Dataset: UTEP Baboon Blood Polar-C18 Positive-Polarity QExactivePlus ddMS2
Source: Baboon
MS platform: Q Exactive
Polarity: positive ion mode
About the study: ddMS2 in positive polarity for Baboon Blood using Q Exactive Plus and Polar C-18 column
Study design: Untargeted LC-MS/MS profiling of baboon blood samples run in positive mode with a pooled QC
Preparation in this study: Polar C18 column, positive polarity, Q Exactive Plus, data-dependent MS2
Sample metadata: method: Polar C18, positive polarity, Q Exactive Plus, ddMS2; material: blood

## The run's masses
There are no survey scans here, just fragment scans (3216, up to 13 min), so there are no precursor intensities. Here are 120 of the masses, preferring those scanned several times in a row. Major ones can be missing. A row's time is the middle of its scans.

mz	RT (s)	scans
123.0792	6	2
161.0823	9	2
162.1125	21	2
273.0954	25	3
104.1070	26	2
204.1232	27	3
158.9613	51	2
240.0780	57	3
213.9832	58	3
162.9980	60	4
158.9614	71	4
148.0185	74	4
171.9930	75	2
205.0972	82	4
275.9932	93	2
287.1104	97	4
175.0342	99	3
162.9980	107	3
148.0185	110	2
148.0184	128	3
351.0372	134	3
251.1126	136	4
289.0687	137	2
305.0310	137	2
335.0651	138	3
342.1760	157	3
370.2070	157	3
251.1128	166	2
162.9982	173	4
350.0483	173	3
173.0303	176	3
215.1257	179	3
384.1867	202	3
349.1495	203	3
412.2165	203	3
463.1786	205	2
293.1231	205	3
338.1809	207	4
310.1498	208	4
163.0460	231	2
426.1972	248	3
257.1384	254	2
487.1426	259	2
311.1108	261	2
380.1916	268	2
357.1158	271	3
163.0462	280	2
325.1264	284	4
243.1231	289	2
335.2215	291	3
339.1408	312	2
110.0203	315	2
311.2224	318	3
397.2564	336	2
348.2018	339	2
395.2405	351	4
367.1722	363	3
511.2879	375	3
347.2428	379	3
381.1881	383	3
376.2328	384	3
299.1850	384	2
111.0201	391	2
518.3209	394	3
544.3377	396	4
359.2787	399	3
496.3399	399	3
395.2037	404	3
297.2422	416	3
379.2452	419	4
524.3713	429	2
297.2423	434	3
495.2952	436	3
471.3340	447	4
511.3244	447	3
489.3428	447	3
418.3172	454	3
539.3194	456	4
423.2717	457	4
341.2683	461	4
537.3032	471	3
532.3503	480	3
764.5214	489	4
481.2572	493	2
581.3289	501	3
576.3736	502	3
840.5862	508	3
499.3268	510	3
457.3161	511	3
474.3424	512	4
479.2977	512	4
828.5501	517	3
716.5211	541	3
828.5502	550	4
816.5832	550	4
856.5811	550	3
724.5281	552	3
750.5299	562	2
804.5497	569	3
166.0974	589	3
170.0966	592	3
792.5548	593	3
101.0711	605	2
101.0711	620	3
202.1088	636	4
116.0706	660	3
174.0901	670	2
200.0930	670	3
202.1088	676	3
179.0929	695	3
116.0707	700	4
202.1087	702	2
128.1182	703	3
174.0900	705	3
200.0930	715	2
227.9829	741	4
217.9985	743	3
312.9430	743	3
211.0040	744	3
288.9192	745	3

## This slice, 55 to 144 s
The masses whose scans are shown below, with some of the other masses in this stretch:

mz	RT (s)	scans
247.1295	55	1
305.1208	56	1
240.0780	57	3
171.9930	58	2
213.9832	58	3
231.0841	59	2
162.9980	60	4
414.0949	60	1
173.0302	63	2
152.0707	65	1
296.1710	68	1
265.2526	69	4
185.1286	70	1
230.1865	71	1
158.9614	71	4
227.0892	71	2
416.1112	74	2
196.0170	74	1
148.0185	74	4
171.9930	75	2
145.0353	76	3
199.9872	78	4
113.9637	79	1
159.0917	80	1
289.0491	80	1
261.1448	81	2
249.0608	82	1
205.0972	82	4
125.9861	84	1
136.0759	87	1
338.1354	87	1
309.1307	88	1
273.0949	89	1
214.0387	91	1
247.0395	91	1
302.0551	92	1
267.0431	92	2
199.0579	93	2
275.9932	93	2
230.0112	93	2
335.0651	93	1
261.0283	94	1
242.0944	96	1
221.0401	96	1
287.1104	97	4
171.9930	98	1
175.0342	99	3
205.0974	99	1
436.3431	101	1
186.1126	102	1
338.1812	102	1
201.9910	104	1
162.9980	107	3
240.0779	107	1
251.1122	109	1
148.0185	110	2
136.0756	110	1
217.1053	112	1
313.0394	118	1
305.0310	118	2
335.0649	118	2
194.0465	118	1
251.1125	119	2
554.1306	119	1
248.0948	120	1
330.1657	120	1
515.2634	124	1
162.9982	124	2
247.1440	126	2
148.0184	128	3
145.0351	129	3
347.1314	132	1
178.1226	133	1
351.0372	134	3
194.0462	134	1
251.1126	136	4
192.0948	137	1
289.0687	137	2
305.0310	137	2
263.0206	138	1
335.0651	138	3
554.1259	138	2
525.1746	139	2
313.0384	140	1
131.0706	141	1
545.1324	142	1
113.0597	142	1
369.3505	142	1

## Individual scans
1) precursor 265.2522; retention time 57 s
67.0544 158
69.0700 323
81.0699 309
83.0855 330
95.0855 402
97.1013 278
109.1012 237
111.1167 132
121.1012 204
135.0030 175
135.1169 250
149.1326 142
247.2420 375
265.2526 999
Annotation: The ion is C18H33O+. (p = 1.00).
Assigned peaks: m/z 67.0544 C5H7+ (C13H26O lost); m/z 69.0700 C5H9+ (C13H24O lost); m/z 81.0699 C6H9+ (C12H24O lost); m/z 83.0855 C6H11+ (C12H22O lost); m/z 95.0855 C7H11+ (C11H22O lost); m/z 97.1013 C7H13+ (C11H20O lost); m/z 109.1012 C8H13+ (C10H20O lost); m/z 111.1167 C8H15+ (C10H18O lost); m/z 121.1012 C9H13+ (C9H20O lost); m/z 135.1169 C10H15+ (C8H18O lost); m/z 149.1326 C11H17+ (C7H16O lost); m/z 247.2420 C18H31+ (H2O lost); m/z 265.2526 C18H33O+ (precursor)

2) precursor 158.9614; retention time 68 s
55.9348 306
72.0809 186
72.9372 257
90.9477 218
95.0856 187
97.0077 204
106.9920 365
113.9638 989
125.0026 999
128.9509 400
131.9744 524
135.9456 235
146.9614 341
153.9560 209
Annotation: Reads as salt cluster ion. (p = 0.80)

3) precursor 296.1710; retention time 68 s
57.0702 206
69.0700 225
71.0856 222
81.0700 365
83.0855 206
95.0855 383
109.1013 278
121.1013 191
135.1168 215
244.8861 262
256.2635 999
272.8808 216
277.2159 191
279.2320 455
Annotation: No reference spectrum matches. Formula: undetermined. Small ions: 95.0855 C7H11+, 83.0855 C6H11+, 81.0700 C6H9+, 71.0856 C5H11+, 69.0700 C5H9+, 57.0702 C4H9+.

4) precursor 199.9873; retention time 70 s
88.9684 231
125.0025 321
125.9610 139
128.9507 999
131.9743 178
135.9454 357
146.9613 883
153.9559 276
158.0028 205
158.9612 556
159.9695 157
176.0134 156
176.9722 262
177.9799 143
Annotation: Reads as inorganic or metal-containing ion. (p = 0.80)

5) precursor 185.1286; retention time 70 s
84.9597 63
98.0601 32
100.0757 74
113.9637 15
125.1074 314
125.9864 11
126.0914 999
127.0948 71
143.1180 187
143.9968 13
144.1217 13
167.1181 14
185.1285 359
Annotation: The ion is C9H17N2O2+. (p = 1.00).
Assigned peaks: m/z 100.0757 C5H10NO+ (C4H7NO lost); m/z 125.1074 C7H13N2+ (C2H4O2 lost); m/z 126.0914 C7H12NO+ (C2H5NO lost); m/z 143.1180 C7H15N2O+ (C2H2O lost); m/z 185.1285 C9H17N2O2+ (precursor)

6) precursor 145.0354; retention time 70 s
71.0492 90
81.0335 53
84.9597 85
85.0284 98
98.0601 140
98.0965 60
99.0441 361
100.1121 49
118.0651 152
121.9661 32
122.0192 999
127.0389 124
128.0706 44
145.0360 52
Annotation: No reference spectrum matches. Formula: undetermined. Small ions: 99.0441 C5H7O2+, 85.0284 C4H5O2+, 81.0335 C5H5O+, 71.0492 C4H7O+.

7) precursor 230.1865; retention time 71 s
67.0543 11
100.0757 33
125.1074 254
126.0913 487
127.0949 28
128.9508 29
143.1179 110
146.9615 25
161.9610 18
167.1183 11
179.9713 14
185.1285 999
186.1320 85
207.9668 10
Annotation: The ion is C11H24N3O2+. (p = 0.98).
Assigned peaks: m/z 125.1074 C7H13N2+ (C4H11NO2 lost); m/z 126.0913 C7H12NO+ (C4H12N2O lost); m/z 143.1179 C7H15N2O+ (C4H9NO lost); m/z 185.1285 C9H17N2O2+ (C2H7N lost)

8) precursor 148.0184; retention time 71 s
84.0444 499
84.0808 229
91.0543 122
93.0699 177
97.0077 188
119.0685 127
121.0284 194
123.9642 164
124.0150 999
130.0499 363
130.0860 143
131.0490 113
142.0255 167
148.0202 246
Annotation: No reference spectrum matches. Formula: undetermined.

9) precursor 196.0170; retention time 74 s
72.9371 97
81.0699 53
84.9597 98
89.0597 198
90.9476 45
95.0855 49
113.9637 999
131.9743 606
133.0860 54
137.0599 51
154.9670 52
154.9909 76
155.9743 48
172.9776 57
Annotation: Likely iron adduct ion: FeC6H10N3O+. (p = 0.73)

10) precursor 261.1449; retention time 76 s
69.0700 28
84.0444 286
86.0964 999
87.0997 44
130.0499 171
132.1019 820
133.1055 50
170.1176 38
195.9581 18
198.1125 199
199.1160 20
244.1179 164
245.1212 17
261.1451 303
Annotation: Neutral formula C11H20N2O5 ([M+H]+); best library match gamma-Glutamylleucine, SMILES CC(C)CC(NC(=O)CCC(N)C(=O)O)C(=O)O. Regioisomers cannot be ruled out by MS2.
Assigned peaks: m/z 84.0444 C4H6NO+ (C7H15NO4 lost); m/z 86.0964 C5H12N+ (C6H9NO5 lost); m/z 130.0499 C5H8NO3+ (C6H13NO2 lost); m/z 132.1019 C6H14NO2+ (C5H7NO3 lost); m/z 170.1176 C9H16NO2+ (C2H5NO3 lost); m/z 198.1125 C10H16NO3+ (CH5NO2 lost); m/z 244.1179 C11H18NO5+ (NH3 lost); m/z 261.1451 C11H21N2O5+ (precursor)

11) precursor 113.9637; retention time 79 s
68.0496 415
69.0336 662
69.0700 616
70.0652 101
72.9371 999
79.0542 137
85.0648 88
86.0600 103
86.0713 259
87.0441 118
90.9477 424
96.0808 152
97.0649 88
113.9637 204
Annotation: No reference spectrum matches. Formula: undetermined.

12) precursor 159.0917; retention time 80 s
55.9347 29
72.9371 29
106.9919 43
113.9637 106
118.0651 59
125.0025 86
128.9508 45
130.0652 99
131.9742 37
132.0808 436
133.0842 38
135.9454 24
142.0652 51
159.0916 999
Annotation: The ion is C10H11N2+. (p = 0.96).
Assigned peaks: m/z 118.0651 C8H8N+ (C2H3N lost); m/z 130.0652 C9H8N+ (CH3N lost); m/z 132.0808 C9H10N+ (HCN lost); m/z 142.0652 C10H8N+ (NH3 lost); m/z 159.0916 C10H11N2+ (precursor)

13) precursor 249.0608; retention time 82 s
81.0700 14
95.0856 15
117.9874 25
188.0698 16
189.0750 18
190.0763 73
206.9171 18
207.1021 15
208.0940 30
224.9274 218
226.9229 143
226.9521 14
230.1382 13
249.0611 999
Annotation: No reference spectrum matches. Formula: undetermined.

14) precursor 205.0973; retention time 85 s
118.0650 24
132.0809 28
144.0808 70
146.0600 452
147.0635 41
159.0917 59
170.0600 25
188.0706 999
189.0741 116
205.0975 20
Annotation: Neutral formula C11H12N2O2 ([M+H]+); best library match Tryptophan, SMILES NC(Cc1c[nH]c2ccccc12)C(=O)O. Could also be O=C(O)CNCc1c[nH]c2ccccc12.
Assigned peaks: m/z 118.0650 C8H8N+ (C3H5NO2 lost); m/z 132.0809 C9H10N+ (C2H3NO2 lost); m/z 144.0808 C10H10N+ (CH3NO2 lost); m/z 146.0600 C9H8NO+ (C2H5NO lost); m/z 159.0917 C10H11N2+ (CH2O2 lost); m/z 170.0600 C11H8NO+ (H2O + NH3 lost); m/z 188.0706 C11H10NO2+ (NH3 lost); m/z 205.0975 C11H13N2O2+ (precursor)

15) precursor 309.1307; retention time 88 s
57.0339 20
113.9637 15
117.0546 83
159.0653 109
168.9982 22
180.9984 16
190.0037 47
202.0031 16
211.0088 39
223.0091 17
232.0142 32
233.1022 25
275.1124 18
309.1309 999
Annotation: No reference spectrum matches. Formula: undetermined. Small ions: 159.0653 C7H11O4+, 117.0546 C5H9O3+, 57.0339 C3H5O+.

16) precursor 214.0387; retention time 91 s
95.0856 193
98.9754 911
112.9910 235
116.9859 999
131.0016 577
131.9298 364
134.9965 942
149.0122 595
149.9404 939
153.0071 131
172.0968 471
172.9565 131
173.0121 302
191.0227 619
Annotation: Likely calcium adduct ion: CaC7H12NO4+. (p = 0.60)

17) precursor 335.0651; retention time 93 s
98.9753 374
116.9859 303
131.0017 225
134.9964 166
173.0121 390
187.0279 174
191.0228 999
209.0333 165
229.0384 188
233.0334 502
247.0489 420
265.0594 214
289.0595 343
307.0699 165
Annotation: Reads as metal adduct ion. (p = 0.75)

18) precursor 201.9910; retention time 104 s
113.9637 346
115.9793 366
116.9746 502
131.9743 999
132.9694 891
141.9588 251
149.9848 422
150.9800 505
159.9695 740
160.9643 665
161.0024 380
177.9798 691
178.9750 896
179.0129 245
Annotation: Reads as inorganic or metal-containing ion. (p = 0.80)

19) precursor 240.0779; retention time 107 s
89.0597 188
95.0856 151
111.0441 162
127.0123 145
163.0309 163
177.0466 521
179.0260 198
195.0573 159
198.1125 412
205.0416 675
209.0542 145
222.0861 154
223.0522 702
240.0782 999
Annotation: Ion formula probably C12H15ClNO2+. (p = 0.73).
Candidates, with the chance of each: Hydroxynorketamine, NC1(c2ccccc2Cl)CCCC(O)C1=O as [M+H]+ (22%); 3-[(4-chlorophenyl)methylidene]pentane-2,4-dione, CC(=O)C(=Cc1ccc(Cl)cc1)C(C)=O as [M+NH4]+ (6%); not listed (72%)
Assigned peaks: m/z 95.0856 C7H11+ (C5H4ClNO2 lost); m/z 111.0441 C6H7O2+ (C6H8ClN lost); m/z 163.0309 C10H8Cl+ (C2H7NO2 lost); m/z 177.0466 C11H10Cl+ (CH5NO2 lost); m/z 179.0260 C10H8ClO+ (C2H7NO lost); m/z 195.0573 C11H12ClO+ (CH3NO lost); m/z 205.0416 C12H10ClO+ (H2O + NH3 lost); m/z 223.0522 C12H12ClO2+ (NH3 lost); m/z 240.0782 C12H15ClNO2+ (precursor)

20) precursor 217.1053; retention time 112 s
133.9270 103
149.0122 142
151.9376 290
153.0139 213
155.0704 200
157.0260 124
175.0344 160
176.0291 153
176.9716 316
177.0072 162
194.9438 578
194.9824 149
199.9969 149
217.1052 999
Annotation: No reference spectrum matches. Formula: undetermined. Small ions: 155.0704 C8H11O3+.

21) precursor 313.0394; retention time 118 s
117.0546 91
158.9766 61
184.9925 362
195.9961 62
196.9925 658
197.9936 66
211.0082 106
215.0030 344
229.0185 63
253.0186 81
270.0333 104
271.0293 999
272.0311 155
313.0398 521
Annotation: Likely iron adduct ion: FeC9H21O6S+. (p = 0.68)

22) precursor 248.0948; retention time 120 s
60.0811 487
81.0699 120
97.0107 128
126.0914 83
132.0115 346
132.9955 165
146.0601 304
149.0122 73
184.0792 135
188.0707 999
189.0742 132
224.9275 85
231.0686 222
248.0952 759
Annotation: Ion formula probably C10H18NO4S+. (p = 0.52).
Assigned peaks: m/z 60.0811 C3H10N+ (C7H8O4S lost); m/z 81.0699 C6H9+ (C4H9NO4S lost); m/z 97.0107 C5H5S+ (C5H13NO4 lost); m/z 126.0914 C7H12NO+ (C3H6O3S lost); m/z 132.0115 C4H6NO2S+ (C6H12O2 lost); m/z 132.9955 C4H5O3S+ (C6H13NO lost); m/z 146.0601 C9H8NO+; m/z 184.0792 C9H14NOS+ (CH2O2 + H2O lost); m/z 231.0686 C10H15O4S+ (NH3 lost); m/z 248.0952 C10H18NO4S+ (precursor)

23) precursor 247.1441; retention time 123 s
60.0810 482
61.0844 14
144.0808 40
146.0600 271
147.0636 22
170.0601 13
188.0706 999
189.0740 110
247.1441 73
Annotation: C14H18N2O2, seen as [M+H]+. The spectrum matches Hypaphorine, [nH]1cc(CC(C(=O)[O-])[N+](C)(C)C)c2ccccc12 (MSI level 2).
Assigned peaks: m/z 60.0810 C3H10N+ protonated trimethylamine; m/z 144.0808 C10H10N+ (C4H9NO2 lost); m/z 146.0600 C9H8NO+ (C5H11NO lost); m/z 170.0601 C11H8NO+; m/z 188.0706 C11H10NO2+ (C3H9N lost); m/z 247.1441 C14H19N2O2+ (precursor)

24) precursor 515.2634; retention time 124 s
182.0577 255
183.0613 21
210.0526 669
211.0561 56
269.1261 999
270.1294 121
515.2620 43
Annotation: Comes out with scan 23, and the two masses fit one molecule, C14H18N2O2, as [M+H]+ there and [2M+Na]+ here. The ion is then C28H36N4NaO4+.
Assigned peaks: m/z 182.0577 C10H9NNaO+; m/z 210.0526 C11H9NNaO2+; m/z 269.1261 C14H18N2NaO2+; m/z 515.2620 C28H36N4NaO4+ (precursor)

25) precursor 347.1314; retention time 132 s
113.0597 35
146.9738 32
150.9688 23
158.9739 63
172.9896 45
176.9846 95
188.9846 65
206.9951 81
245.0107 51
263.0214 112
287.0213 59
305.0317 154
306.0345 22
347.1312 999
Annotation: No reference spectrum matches. Formula: undetermined. Small ions: 113.0597 C6H9O2+.

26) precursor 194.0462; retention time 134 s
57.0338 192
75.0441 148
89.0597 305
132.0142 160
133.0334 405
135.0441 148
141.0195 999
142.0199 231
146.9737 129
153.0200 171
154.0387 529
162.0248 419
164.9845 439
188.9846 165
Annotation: Likely calcium adduct ion: CaC6H13NO2Na+. (p = 0.53)

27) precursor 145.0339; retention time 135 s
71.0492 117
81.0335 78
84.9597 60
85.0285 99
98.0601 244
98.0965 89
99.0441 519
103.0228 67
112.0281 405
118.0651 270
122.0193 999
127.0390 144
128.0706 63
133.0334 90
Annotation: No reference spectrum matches. Formula: undetermined.

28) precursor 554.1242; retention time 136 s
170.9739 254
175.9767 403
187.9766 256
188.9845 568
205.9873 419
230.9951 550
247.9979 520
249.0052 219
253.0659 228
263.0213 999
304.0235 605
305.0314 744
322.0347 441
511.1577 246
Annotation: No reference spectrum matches. Formula: undetermined.

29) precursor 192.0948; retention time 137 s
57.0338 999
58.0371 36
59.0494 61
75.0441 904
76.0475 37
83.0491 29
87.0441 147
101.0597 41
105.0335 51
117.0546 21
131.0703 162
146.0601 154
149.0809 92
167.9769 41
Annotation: Ion C8H15O5+, likely [M+H]+ of C8H14O5; structure open. The selected precursor is its M+1 isotope peak. (p = 0.83)

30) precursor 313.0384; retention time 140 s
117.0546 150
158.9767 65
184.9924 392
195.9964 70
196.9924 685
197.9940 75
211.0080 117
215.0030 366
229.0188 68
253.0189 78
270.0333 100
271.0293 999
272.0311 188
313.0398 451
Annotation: Likely iron adduct ion: FeC9H21O6S+. (p = 0.68)

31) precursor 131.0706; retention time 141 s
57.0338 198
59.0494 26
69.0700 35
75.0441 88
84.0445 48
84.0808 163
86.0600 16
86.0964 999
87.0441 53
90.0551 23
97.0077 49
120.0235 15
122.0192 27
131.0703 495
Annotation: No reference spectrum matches. Formula: undetermined. Small ions: 87.0441 C4H7O2+, 75.0441 C3H7O2+, 57.0338 C3H5O+.

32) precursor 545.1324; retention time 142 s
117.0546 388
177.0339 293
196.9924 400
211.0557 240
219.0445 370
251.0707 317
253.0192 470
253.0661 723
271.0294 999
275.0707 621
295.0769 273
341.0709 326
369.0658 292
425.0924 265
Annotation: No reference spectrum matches. Formula: undetermined. Small ions: 117.0546 C5H9O3+.

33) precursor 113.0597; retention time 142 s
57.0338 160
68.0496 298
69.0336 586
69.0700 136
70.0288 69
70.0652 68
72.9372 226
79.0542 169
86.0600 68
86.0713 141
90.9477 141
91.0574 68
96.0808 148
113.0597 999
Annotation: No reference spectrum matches. Formula: undetermined. Neutral losses: CO2 to 69.0700. Small ions: 79.0542 C6H7+, 70.0288 C3H4NO+, 69.0700 C5H9+, 69.0336 C4H5O+, 68.0496 C4H6N+, 57.0338 C3H5O+.

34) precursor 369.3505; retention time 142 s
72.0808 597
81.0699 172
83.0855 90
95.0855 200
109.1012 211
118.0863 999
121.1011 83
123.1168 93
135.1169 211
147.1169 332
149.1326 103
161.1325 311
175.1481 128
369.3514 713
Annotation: The ion is C27H45+. (p = 1.00).
Assigned peaks: m/z 81.0699 C6H9+; m/z 83.0855 C6H11+; m/z 95.0855 C7H11+; m/z 109.1012 C8H13+; m/z 121.1011 C9H13+; m/z 123.1168 C9H15+; m/z 135.1169 C10H15+; m/z 147.1169 C11H15+; m/z 149.1326 C11H17+; m/z 161.1325 C12H17+; m/z 175.1481 C13H19+ (C14H26 lost); m/z 369.3514 C27H45+ (precursor)

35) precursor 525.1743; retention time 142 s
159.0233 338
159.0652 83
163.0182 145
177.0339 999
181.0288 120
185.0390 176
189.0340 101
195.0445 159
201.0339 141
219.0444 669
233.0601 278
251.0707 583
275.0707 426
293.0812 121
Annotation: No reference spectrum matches. Tentative formulas, best first: C28H29O10+, score 0.44; C20H33N2O12S+, score 0.08. Small ions: 159.0652 C7H11O4+.

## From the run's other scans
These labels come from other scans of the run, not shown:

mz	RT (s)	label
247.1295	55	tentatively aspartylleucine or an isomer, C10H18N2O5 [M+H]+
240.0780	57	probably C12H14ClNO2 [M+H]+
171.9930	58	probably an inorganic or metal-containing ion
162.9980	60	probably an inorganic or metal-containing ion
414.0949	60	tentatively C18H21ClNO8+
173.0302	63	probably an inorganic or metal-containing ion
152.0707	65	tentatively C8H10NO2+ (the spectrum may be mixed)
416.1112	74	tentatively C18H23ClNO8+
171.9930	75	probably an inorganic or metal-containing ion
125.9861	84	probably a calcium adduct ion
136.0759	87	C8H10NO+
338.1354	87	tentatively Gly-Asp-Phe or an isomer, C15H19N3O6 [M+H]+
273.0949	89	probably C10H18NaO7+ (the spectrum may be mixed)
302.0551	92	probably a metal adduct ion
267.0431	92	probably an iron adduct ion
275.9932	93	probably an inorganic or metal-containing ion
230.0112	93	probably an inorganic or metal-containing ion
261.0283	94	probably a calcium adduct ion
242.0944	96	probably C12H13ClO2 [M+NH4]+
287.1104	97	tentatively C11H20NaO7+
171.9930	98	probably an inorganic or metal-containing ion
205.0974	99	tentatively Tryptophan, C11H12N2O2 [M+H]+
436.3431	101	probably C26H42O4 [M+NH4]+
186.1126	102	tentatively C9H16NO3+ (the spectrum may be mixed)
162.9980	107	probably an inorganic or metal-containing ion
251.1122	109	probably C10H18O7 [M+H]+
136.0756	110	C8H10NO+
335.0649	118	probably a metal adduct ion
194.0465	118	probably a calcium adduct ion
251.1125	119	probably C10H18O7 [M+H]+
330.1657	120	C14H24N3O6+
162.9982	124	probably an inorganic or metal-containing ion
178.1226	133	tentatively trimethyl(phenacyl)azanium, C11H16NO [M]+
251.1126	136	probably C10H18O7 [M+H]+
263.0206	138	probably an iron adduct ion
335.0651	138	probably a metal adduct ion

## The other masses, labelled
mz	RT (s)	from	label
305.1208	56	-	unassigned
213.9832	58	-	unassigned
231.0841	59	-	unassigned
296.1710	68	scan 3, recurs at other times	unassigned (perhaps background, or a peak's tail)
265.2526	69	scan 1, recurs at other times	C18H33O+ (perhaps background, or a peak's tail)
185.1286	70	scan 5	C9H17N2O2+
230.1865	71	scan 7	C11H24N3O2+
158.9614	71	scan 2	probably a salt cluster ion
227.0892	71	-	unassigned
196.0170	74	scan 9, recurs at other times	probably an iron adduct ion (perhaps background, or a peak's tail)
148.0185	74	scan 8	unassigned
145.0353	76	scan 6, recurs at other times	unassigned (perhaps background, or a peak's tail)
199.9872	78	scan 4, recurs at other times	probably an inorganic or metal-containing ion (perhaps background, or a peak's tail)
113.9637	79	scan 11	unassigned
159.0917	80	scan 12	C10H11N2+
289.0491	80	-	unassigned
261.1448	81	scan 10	putatively gamma-Glutamylleucine or an isomer, C11H20N2O5 [M+H]+
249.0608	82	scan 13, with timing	probably [M+2Na-H]+ of the molecule that gives 205.0972 (putatively Tryptophan or an isomer)
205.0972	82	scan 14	putatively Tryptophan or an isomer, C11H12N2O2 [M+H]+
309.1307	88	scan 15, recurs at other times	unassigned (perhaps background, or a peak's tail)
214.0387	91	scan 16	probably a calcium adduct ion
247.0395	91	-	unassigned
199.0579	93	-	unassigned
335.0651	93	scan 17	probably a metal adduct ion
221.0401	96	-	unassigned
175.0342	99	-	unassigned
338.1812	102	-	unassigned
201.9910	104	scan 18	probably an inorganic or metal-containing ion
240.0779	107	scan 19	tentatively C12H15ClNO2+
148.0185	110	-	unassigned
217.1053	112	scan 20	unassigned
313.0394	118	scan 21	probably an iron adduct ion
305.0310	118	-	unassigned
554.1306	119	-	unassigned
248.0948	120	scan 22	tentatively C10H18NO4S+
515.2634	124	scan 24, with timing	probably [2M+Na]+ of the molecule that gives 247.1440 (putatively Hypaphorine)
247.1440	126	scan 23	putatively Hypaphorine, C14H18N2O2 [M+H]+
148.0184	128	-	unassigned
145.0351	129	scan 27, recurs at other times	unassigned (perhaps background, or a peak's tail)
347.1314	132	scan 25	unassigned
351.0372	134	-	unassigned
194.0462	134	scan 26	probably a calcium adduct ion
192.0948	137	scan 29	perhaps an isotope peak of C8H15O5+
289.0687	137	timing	probably [M+K]+ of the molecule that gives 251.1126 (C10H18O7)
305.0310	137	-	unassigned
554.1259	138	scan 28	unassigned
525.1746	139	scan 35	unassigned
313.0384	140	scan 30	probably an iron adduct ion
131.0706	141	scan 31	unassigned
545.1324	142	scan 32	unassigned
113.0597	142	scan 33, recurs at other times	unassigned (perhaps background, or a peak's tail)
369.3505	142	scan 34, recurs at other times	C27H45+ (perhaps background, or a peak's tail)

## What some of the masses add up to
- At 82 s, 2 masses probably come from one molecule, putatively Tryptophan or an isomer (C11H12N2O2): 205.0972 [M+H]+ and 249.0608 [M+2Na-H]+.
- At 126 s, 2 masses probably come from one molecule, putatively Hypaphorine (C14H18N2O2): 247.1440 [M+H]+ and 515.2634 [2M+Na]+.
- At 136 s, 2 masses probably come from one molecule, C10H18O7: 251.1126 [M+H]+ and 289.0687 [M+K]+.